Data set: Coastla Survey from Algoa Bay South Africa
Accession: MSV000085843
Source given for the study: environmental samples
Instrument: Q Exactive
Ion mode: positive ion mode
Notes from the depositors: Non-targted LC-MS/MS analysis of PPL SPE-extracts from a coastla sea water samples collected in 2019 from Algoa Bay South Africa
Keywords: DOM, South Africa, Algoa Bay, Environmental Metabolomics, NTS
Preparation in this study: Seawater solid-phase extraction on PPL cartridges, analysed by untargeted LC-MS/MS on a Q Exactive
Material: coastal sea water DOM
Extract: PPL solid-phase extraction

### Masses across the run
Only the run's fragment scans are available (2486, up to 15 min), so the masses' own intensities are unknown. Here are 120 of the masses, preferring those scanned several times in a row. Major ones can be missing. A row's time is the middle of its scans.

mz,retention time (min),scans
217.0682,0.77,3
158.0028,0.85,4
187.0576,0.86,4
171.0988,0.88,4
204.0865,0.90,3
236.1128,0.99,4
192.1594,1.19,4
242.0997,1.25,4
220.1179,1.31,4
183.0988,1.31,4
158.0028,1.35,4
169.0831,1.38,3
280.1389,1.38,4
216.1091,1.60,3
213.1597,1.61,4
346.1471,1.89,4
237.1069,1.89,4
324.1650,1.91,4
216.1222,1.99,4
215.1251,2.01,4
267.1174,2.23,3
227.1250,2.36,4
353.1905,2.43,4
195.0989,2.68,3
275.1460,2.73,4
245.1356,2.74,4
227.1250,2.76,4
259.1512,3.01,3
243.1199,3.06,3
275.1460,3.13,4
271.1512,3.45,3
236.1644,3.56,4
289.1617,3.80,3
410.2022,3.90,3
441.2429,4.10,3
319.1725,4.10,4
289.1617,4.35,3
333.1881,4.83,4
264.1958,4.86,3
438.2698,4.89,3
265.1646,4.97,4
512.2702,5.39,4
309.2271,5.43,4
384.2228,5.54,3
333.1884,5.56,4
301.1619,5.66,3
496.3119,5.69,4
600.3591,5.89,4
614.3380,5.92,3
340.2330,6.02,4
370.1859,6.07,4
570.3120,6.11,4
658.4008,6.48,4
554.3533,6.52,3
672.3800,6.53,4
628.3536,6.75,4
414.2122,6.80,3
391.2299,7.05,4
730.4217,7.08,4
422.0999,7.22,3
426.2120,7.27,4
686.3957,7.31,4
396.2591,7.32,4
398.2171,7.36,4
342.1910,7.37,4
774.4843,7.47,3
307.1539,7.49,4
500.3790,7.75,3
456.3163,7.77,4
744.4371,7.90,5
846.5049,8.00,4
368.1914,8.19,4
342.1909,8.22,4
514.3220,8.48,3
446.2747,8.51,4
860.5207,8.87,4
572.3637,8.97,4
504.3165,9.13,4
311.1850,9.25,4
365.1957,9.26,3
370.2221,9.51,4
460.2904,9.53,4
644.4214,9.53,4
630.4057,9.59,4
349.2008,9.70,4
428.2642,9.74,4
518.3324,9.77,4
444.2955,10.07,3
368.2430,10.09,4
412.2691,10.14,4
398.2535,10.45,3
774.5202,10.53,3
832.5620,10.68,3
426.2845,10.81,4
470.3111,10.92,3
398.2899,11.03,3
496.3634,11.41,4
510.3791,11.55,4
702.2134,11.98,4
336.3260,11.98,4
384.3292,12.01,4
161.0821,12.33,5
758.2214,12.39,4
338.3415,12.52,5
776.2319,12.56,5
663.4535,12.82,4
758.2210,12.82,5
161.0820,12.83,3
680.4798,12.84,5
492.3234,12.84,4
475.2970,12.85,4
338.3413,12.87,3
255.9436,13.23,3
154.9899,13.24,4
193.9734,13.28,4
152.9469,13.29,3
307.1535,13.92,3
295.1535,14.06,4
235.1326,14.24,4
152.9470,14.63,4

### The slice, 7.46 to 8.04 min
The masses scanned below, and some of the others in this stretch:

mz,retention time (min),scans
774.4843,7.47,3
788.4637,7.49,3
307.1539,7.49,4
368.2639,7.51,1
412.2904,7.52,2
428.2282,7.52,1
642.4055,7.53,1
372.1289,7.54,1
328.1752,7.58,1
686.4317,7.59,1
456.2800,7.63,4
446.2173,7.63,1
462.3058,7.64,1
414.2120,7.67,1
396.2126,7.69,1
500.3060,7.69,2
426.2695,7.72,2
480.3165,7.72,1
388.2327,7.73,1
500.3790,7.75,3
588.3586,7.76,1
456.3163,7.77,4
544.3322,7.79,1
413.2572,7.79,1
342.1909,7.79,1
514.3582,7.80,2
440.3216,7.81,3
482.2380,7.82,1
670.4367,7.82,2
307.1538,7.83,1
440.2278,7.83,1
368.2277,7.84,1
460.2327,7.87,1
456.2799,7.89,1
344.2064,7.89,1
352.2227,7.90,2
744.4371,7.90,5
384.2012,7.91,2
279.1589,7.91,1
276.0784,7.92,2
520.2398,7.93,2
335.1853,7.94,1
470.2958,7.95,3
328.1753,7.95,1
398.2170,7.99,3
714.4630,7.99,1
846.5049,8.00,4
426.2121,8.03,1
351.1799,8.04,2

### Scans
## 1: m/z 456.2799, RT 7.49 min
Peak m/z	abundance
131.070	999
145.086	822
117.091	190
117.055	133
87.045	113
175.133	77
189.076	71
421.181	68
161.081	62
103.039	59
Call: C20H42NO10+; most likely C20H38O10 as [M+NH4]+. No structure assigned.
Assigned peaks:
  189.076 C8H13O5+
  175.133 C9H19O3+
  161.081 C7H13O4+
  145.086 C7H13O3+
  131.070 C6H11O3+
  117.091 C6H13O2+
  117.055 C5H9O3+
  103.039 C4H7O3+
  87.045 C4H7O2+

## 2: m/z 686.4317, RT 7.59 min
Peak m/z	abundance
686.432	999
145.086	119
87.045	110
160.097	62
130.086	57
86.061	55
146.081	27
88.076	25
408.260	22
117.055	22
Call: Level 4: C32H64NO14+.
Assigned peaks:
  686.432 C32H64NO14+ precursor
  408.260 C19H38NO8+
  160.097 C7H14NO3+
  146.081 C6H12NO3+
  145.086 C7H13O3+
  130.086 C6H12NO2+
  117.055 C5H9O3+
  88.076 C4H10NO+
  87.045 C4H7O2+
  86.061 C4H8NO+

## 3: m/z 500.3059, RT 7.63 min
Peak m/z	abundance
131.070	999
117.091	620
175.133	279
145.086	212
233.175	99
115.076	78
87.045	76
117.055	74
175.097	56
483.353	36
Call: Tentative composition C22H46NO11+.
Assigned peaks:
  233.175 C12H25O4+
  175.133 C9H19O3+
  175.097 C8H15O4+
  145.086 C7H13O3+
  131.070 C6H11O3+
  117.091 C6H13O2+
  117.055 C5H9O3+
  115.076 C6H11O2+
  87.045 C4H7O2+

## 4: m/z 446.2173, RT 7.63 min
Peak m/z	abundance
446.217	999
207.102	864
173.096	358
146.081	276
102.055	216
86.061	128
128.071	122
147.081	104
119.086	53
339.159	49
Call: C24H32NO7+; most likely C24H31NO7 as [M+H]+. No structure assigned.
Assigned peaks:
  446.217 C24H32NO7+ precursor
  339.159 C21H23O4+
  207.102 C12H15O3+
  173.096 C12H13O+
  147.081 C10H11O+
  146.081 C6H12NO3+
  128.071 C6H10NO2+
  119.086 C9H11+
  102.055 C4H8NO2+
  86.061 C4H8NO+

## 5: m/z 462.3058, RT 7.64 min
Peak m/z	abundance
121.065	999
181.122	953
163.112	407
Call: Tentative composition C23H44NO8+. Another ion of the same compound would help confirm this.
Assigned peaks:
  181.122 C11H17O2+
  163.112 C11H15O+
  121.065 C8H9O+

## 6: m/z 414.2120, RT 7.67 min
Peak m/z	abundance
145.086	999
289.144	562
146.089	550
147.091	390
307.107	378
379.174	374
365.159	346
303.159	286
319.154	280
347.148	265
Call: Tentative composition C20H32NO8+.
Assigned peaks:
  319.154 C18H23O5+
  303.159 C18H23O4+
  289.144 C17H21O4+
  145.086 C7H13O3+

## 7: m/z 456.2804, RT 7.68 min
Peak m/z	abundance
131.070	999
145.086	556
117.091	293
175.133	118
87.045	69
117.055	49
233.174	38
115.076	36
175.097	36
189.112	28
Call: C20H42NO10+; most likely C20H38O10 as [M+NH4]+. No structure assigned.
Assigned peaks:
  175.133 C9H19O3+
  145.086 C7H13O3+
  131.070 C6H11O3+
  117.091 C6H13O2+
  117.055 C5H9O3+
  87.045 C4H7O2+

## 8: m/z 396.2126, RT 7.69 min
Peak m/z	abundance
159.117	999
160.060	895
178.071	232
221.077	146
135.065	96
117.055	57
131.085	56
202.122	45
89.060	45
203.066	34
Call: Tentative composition C19H30N3O6+.
Assigned peaks:
  221.077 C7H13N2O6+
  202.122 C13H16NO+
  178.071 C6H12NO5+
  160.060 C6H10NO4+
  159.117 C12H15+
  135.065 C5H11O4+
  131.085 C10H11+
  117.055 C5H9O3+
  89.060 C4H9O2+

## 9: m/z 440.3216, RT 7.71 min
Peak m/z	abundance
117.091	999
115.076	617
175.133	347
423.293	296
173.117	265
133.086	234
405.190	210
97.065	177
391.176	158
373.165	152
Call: C21H46NO8+; most likely C21H42O8 as [M+NH4]+. No structure assigned.
Assigned peaks:
  175.133 C9H19O3+
  173.117 C9H17O3+
  133.086 C6H13O3+
  117.091 C6H13O2+
  115.076 C6H11O2+
  97.065 C6H9O+

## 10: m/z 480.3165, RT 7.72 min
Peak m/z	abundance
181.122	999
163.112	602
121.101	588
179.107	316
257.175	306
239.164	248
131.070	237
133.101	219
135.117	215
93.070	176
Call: C23H46NO9+; most likely C23H42O9 as [M+NH4]+. No structure assigned.
Assigned peaks:
  257.175 C14H25O4+
  239.164 C14H23O3+
  181.122 C11H17O2+
  179.107 C11H15O2+
  163.112 C11H15O+
  135.117 C10H15+
  133.101 C10H13+
  131.070 C6H11O3+
  121.101 C9H13+
  93.070 C7H9+

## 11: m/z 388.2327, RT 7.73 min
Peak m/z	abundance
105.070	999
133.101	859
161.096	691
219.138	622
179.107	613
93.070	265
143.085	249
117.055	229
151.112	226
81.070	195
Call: C19H34NO7+; most likely C19H30O7 as [M+NH4]+. No structure assigned.
Assigned peaks:
  179.107 C11H15O2+
  161.096 C11H13O+
  151.112 C10H15O+
  143.085 C11H11+
  133.101 C10H13+
  117.055 C5H9O3+
  105.070 C8H9+
  93.070 C7H9+
  81.070 C6H9+

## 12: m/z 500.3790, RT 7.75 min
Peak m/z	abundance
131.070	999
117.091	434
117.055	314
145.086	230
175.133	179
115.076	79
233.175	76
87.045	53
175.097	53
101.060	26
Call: Likely PPG (8), CC(O)COC(C)COC(C)COC(C)COC(C)COC(C)COC(C)COC(C)CO or a close isomer (C24H50O9, [M+NH4]+).
Assigned peaks:
  233.175 C12H25O4+
  175.133 C9H19O3+
  175.097 C8H15O4+
  145.086 C7H13O3+
  131.070 C6H11O3+
  117.091 C6H13O2+
  117.055 C5H9O3+
  115.076 C6H11O2+
  87.045 C4H7O2+
Possible structures for C24H50O9 [M+NH4]+ (probability):
  PPG (8), CC(O)COC(C)COC(C)COC(C)COC(C)COC(C)COC(C)COC(C)CO (22%)
  OCCCOCCCOCCCOCCCOCCCOCCCOCCCOCCCO (10%)
  not listed (68%)

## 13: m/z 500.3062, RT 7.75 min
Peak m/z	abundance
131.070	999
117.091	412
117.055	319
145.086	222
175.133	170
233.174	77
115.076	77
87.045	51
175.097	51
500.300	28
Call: Tentative composition C22H46NO11+.
Assigned peaks:
  233.174 C12H25O4+
  175.133 C9H19O3+
  175.097 C8H15O4+
  145.086 C7H13O3+
  131.070 C6H11O3+
  117.091 C6H13O2+
  117.055 C5H9O3+
  115.076 C6H11O2+
  87.045 C4H7O2+

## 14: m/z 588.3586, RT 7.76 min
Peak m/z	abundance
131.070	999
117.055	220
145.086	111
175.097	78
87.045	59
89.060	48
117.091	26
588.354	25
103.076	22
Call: C26H54NO13+; most likely C26H50O13 as [M+NH4]+. No structure assigned.
Assigned peaks:
  588.354 C26H54NO13+ precursor
  175.097 C8H15O4+
  145.086 C7H13O3+
  131.070 C6H11O3+
  117.055 C5H9O3+
  89.060 C4H9O2+
  87.045 C4H7O2+
Possible structures for C26H50O13 [M+NH4]+ (probability):
  CCOC(=O)CCOCCOCCOCCOCCOCCOCCOCCOCCOCCC(=O)OCC (13%)
  COC(=O)CCOCCOCCOCCOCCOCCOCCOCCOCCOCC(=O)OC(C)(C)C (9%)
  not listed (78%)

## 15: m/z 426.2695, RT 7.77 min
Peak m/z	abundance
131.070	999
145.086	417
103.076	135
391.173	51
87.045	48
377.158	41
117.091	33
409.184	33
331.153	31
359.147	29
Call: C19H40NO9+; most likely C19H36O9 as [M+NH4]+. No structure assigned.
Assigned peaks:
  145.086 C7H13O3+
  131.070 C6H11O3+
  103.076 C5H11O2+
  87.045 C4H7O2+

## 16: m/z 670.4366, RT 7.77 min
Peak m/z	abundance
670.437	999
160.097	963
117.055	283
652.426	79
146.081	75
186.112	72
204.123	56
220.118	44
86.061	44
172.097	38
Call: Formula candidates: C32H64NO13+, score 0.60; C36H66NO6P2+, score 0.40. Assuming C32H64NO13+: fragments: 652.426 C32H62NO12+, 220.118 C9H18NO5+, 204.123 C9H18NO4+, 186.112 C9H16NO3+, 160.097 C7H14NO3+, 146.081 C6H12NO3+, 117.055 C5H9O3+, 86.061 C4H8NO+.

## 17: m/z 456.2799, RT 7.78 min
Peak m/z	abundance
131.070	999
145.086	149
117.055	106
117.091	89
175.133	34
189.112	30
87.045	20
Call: C20H42NO10+; most likely C20H38O10 as [M+NH4]+. No structure assigned.
Assigned peaks:
  145.086 C7H13O3+
  131.070 C6H11O3+
  117.091 C6H13O2+
  117.055 C5H9O3+

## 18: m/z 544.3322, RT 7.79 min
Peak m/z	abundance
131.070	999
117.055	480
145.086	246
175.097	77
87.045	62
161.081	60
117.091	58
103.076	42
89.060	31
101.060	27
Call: C24H50NO12+; most likely C24H46O12 as [M+NH4]+. No structure assigned.
Assigned peaks:
  175.097 C8H15O4+
  161.081 C7H13O4+
  145.086 C7H13O3+
  131.070 C6H11O3+
  117.091 C6H13O2+
  117.055 C5H9O3+
  103.076 C5H11O2+
  87.045 C4H7O2+

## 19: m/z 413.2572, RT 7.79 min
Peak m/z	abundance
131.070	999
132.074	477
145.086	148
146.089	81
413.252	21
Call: Tentative composition C18H38NO9+. The selected precursor is its M+1 isotope peak.

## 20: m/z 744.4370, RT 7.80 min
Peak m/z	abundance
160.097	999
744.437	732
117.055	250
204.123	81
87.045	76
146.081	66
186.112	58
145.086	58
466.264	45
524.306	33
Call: Formula candidates: C34H66NO16+, score 0.80. Assuming C34H66NO16+: assigned ions: 466.264 C21H40NO10+, 204.123 C9H18NO4+, 186.112 C9H16NO3+, 160.097 C7H14NO3+, 145.086 C7H13O3+, 117.055 C5H9O3+, 87.045 C4H7O2+.

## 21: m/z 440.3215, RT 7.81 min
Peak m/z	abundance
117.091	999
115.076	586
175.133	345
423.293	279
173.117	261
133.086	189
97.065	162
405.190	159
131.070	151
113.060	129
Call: C21H46NO8+; most likely C21H42O8 as [M+NH4]+. No structure assigned.
Assigned peaks:
  175.133 C9H19O3+
  173.117 C9H17O3+
  133.086 C6H13O3+
  131.070 C6H11O3+
  117.091 C6H13O2+
  115.076 C6H11O2+
  113.060 C6H9O2+
  97.065 C6H9O+

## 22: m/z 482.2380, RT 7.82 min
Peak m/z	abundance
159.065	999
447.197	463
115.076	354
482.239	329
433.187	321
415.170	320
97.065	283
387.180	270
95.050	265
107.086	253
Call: C24H36NO9+; most likely C24H32O9 as [M+NH4]+. No structure assigned. This scan alone may not settle the call.
Assigned peaks:
  482.239 C24H36NO9+ precursor
  433.187 C23H29O8+
  159.065 C7H11O4+
  115.076 C6H11O2+
  107.086 C8H11+
  97.065 C6H9O+
  95.050 C6H7O+

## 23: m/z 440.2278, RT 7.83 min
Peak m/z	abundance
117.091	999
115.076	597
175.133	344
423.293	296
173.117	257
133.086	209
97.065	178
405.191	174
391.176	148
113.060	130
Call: Tentative composition C22H34NO8+.
Assigned peaks:
  405.191 C22H29O7+ (loss of H2O + NH3)
  391.176 C21H27O7+
  175.133 C9H19O3+
  173.117 C9H17O3+
  133.086 C6H13O3+
  117.091 C6H13O2+
  115.076 C6H11O2+
  113.060 C6H9O2+
  97.065 C6H9O+
Possible structures for C22H30O8 [M+NH4]+ (probability):
  Picrasin F, COC1=CC(C)C2CC3OC(=O)CC4(O)C(C)(O)C5OCOC5C(C2(C)C1=O)C34C (10%)
  not listed (90%)

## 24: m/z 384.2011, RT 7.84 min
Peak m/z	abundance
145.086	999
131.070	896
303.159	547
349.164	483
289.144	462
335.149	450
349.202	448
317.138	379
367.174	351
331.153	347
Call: Tentative composition C19H30NO7+.
Assigned peaks:
  335.149 C18H23O6+
  317.138 C18H21O5+
  303.159 C18H23O4+
  289.144 C17H21O4+
  145.086 C7H13O3+
  131.070 C6H11O3+

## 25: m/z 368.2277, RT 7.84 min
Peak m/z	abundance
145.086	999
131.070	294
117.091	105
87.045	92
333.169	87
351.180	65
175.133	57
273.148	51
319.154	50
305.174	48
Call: Tentative composition C16H34NO8+. This scan alone may not settle the call.
Assigned peaks:
  175.133 C9H19O3+
  145.086 C7H13O3+
  131.070 C6H11O3+
  117.091 C6H13O2+
  87.045 C4H7O2+

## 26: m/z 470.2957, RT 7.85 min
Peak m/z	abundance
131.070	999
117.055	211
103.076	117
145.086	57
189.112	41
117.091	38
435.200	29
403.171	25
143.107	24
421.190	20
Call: C21H44NO10+; most likely C21H40O10 as [M+NH4]+. No structure assigned. This scan alone may not settle the call.
Assigned peaks:
  189.112 C9H17O4+
  145.086 C7H13O3+
  131.070 C6H11O3+
  117.055 C5H9O3+
  103.076 C5H11O2+
Possible structures for C21H40O10 [M+NH4]+ (probability):
  C=COCCOCCOCCOCCOCCOCCOCCOCCC(=O)OCC (14%)
  not listed (86%)

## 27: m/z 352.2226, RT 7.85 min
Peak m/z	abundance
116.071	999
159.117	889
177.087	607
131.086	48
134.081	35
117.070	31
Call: Tentative composition C18H30N3O4+.
Assigned peaks:
  177.087 C6H13N2O4+
  159.117 C12H15+
  131.086 C10H11+
  116.071 C5H10NO2+

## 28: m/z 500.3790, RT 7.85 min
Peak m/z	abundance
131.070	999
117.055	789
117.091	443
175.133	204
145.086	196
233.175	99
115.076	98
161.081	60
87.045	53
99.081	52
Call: Likely PPG (8), CC(O)COC(C)COC(C)COC(C)COC(C)COC(C)COC(C)COC(C)CO or a close isomer (C24H50O9, [M+NH4]+). Likely class: Organooxygen compounds.
Assigned peaks:
  233.175 C12H25O4+
  175.133 C9H19O3+
  161.081 C7H13O4+
  145.086 C7H13O3+
  131.070 C6H11O3+
  117.091 C6H13O2+
  117.055 C5H9O3+
  115.076 C6H11O2+
  99.081 C6H11O+
  87.045 C4H7O2+
Possible structures for C24H50O9 [M+NH4]+ (probability):
  PPG (8), CC(O)COC(C)COC(C)COC(C)COC(C)COC(C)COC(C)COC(C)CO (22%)
  OCCCOCCCOCCCOCCCOCCCOCCCOCCCOCCCO (10%)
  not listed (68%)

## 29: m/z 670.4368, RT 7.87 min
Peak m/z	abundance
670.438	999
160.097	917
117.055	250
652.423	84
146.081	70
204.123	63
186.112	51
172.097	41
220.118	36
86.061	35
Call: Formula candidates: C32H64NO13+, score 0.89. Assuming C32H64NO13+: peaks explained: 204.123 C9H18NO4+, 186.112 C9H16NO3+, 172.097 C8H14NO3+, 160.097 C7H14NO3+, 146.081 C6H12NO3+, 117.055 C5H9O3+.

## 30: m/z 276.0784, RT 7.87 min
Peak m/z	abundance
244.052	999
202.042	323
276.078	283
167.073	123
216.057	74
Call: C15H15ClNO2+; most likely C15H14ClNO2 as [M+H]+. No structure assigned.
Assigned peaks:
  276.078 C15H15ClNO2+ precursor
  244.052 C14H11ClNO+ (loss of CH4O)
  216.057 C13H11ClN+ (loss of C2H4O2)
  202.042 C12H9ClN+ (loss of C3H6O2)
  167.073 C12H9N+•
Possible structures for C15H14ClNO2 [M+H]+ (probability):
  methyl 3-(4-chlorophenyl)-3-pyridin-2-ylpropanoate, COC(=O)CC(c1ccc(Cl)cc1)c1ccccn1 (in silico) (20%)
  not listed (80%)

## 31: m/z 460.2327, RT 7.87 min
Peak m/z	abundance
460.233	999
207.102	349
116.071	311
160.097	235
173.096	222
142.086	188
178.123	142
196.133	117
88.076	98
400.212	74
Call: Tentative composition C25H34NO7+.
Assigned peaks:
  460.233 C25H34NO7+ precursor
  400.212 C23H30NO5+ (loss of C2H4O2)
  207.102 C12H15O3+
  196.133 C11H18NO2+
  178.123 C11H16NO+
  173.096 C12H13O+
  160.097 C7H14NO3+
  142.086 C7H12NO2+
  116.071 C5H10NO2+
  88.076 C4H10NO+

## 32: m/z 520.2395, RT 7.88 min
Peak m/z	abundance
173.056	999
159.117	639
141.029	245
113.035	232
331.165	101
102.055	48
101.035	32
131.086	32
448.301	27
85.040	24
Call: Fragments with one fitting formula: 173.056 C6H9N2O4+, 159.117 C12H15+, 141.029 C5H5N2O3+, 113.035 C4H5N2O2+.

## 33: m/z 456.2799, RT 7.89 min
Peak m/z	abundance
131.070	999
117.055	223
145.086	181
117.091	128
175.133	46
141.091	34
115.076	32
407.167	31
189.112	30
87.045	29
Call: C20H42NO10+; most likely C20H38O10 as [M+NH4]+. No structure assigned.
Assigned peaks:
  175.133 C9H19O3+
  145.086 C7H13O3+
  131.070 C6H11O3+
  117.091 C6H13O2+
  117.055 C5H9O3+

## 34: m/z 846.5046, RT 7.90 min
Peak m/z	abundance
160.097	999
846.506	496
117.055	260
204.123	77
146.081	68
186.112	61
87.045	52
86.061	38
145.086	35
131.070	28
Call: Fragments with one fitting formula: 160.097 C7H14NO3+, 146.081 C6H12NO3+, 117.055 C5H9O3+, 87.045 C4H7O2+.

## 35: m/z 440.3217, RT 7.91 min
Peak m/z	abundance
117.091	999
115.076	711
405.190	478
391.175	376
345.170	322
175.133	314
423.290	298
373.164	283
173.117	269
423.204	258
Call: C21H46NO8+; most likely C21H42O8 as [M+NH4]+. No structure assigned. This scan alone may not settle the call.
Assigned peaks:
  175.133 C9H19O3+
  173.117 C9H17O3+
  117.091 C6H13O2+
  115.076 C6H11O2+

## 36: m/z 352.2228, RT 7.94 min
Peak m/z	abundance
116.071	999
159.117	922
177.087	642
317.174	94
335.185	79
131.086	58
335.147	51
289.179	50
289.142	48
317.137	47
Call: Tentative composition C18H30N3O4+.
Assigned peaks:
  177.087 C6H13N2O4+
  159.117 C12H15+
  131.086 C10H11+
  116.071 C5H10NO2+

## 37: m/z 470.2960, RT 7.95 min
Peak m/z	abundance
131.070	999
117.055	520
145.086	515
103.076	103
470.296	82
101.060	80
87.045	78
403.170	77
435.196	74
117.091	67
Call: C21H44NO10+; most likely C21H40O10 as [M+NH4]+. No structure assigned. This scan alone may not settle the call.
Assigned peaks:
  470.296 C21H44NO10+ precursor
  145.086 C7H13O3+
  131.070 C6H11O3+
  117.091 C6H13O2+
  117.055 C5H9O3+
  103.076 C5H11O2+
  101.060 C5H9O2+
  87.045 C4H7O2+
Possible structures for C21H40O10 [M+NH4]+ (probability):
  C=COCCOCCOCCOCCOCCOCCOCCOCCC(=O)OCC (14%)
  not listed (86%)

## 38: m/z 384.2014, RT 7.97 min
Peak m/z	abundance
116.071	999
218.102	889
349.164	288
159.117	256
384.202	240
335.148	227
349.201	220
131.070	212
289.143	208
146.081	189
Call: Tentative composition C19H30NO7+.
Assigned peaks:
  384.202 C19H30NO7+ precursor
  289.143 C17H21O4+
  218.102 C9H16NO5+
  159.117 C12H15+
  146.081 C6H12NO3+
  131.070 C6H11O3+
  116.071 C5H10NO2+

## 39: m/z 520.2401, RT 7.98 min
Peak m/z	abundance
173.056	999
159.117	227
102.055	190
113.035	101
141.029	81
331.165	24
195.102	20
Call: Fragments with one fitting formula: 173.056 C6H9N2O4+, 159.117 C12H15+, 141.029 C5H5N2O3+, 113.035 C4H5N2O2+, 102.055 C4H8NO2+. Formula candidates: C24H34N5O8+, score 0.27.

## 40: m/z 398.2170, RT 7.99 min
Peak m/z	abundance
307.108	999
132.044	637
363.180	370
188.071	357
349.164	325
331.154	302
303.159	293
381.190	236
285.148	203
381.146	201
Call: Tentative composition C20H32NO7+.
Assigned peaks:
  349.164 C19H25O6+
  303.159 C18H23O4+
  285.148 C18H21O3+
  188.071 C11H10NO2+

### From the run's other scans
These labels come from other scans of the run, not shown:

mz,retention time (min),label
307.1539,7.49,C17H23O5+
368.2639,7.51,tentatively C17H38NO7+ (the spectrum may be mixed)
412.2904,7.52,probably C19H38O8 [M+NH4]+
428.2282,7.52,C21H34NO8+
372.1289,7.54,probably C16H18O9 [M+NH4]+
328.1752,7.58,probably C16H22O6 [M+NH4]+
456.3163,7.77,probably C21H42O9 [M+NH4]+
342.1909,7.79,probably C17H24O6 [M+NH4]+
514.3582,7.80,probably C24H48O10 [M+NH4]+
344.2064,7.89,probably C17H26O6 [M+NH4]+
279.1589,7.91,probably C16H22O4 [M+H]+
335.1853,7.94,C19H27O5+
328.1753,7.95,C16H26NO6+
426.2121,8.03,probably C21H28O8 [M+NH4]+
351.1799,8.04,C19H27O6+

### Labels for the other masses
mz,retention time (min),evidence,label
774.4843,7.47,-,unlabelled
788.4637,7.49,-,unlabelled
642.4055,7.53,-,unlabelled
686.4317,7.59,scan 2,C32H64NO14+
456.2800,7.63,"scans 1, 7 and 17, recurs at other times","probably C20H38O10 [M+NH4]+ (perhaps background, or a peak's tail)"
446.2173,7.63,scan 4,probably C24H31NO7 [M+H]+
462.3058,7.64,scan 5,tentatively C23H44NO8+
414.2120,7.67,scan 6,tentatively C20H32NO8+
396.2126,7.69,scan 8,tentatively C19H30N3O6+
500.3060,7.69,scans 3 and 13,tentatively C22H46NO11+
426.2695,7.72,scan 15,probably C19H36O9 [M+NH4]+
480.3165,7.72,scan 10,probably C23H42O9 [M+NH4]+
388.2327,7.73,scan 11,probably C19H30O7 [M+NH4]+
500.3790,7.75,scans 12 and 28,"likely PPG (8) or an isomer, C24H50O9 [M+NH4]+, usually a lab contaminant"
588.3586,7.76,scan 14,probably C26H50O13 [M+NH4]+
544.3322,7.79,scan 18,probably C24H46O12 [M+NH4]+
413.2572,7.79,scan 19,perhaps an isotope peak of C18H38NO9+
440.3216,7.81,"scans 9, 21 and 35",probably C21H42O8 [M+NH4]+
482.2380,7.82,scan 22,probably C24H32O9 [M+NH4]+
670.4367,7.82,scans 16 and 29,unlabelled
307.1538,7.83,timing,probably [M+H-H2O]+ of the molecule that gives 342.1909 (C17H24O6)
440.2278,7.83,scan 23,tentatively C22H34NO8+
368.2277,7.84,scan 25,tentatively C16H34NO8+
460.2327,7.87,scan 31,tentatively C25H34NO7+
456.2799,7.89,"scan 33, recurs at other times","probably C20H38O10 [M+NH4]+ (perhaps background, or a peak's tail)"
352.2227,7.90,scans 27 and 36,tentatively C18H30N3O4+
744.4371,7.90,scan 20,unlabelled
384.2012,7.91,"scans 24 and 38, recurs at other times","tentatively C19H30NO7+ (perhaps background, or a peak's tail)"
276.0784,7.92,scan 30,probably C15H14ClNO2 [M+H]+
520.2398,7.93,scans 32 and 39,unlabelled
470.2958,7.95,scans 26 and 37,probably C21H40O10 [M+NH4]+
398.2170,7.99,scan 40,tentatively C20H32NO7+
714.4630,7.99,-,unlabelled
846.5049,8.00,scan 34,unlabelled

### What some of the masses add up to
- At 7.79 min, 2 masses probably come from one molecule, C17H24O6: 342.1909 [M+NH4]+ and 307.1538 [M+H-H2O]+.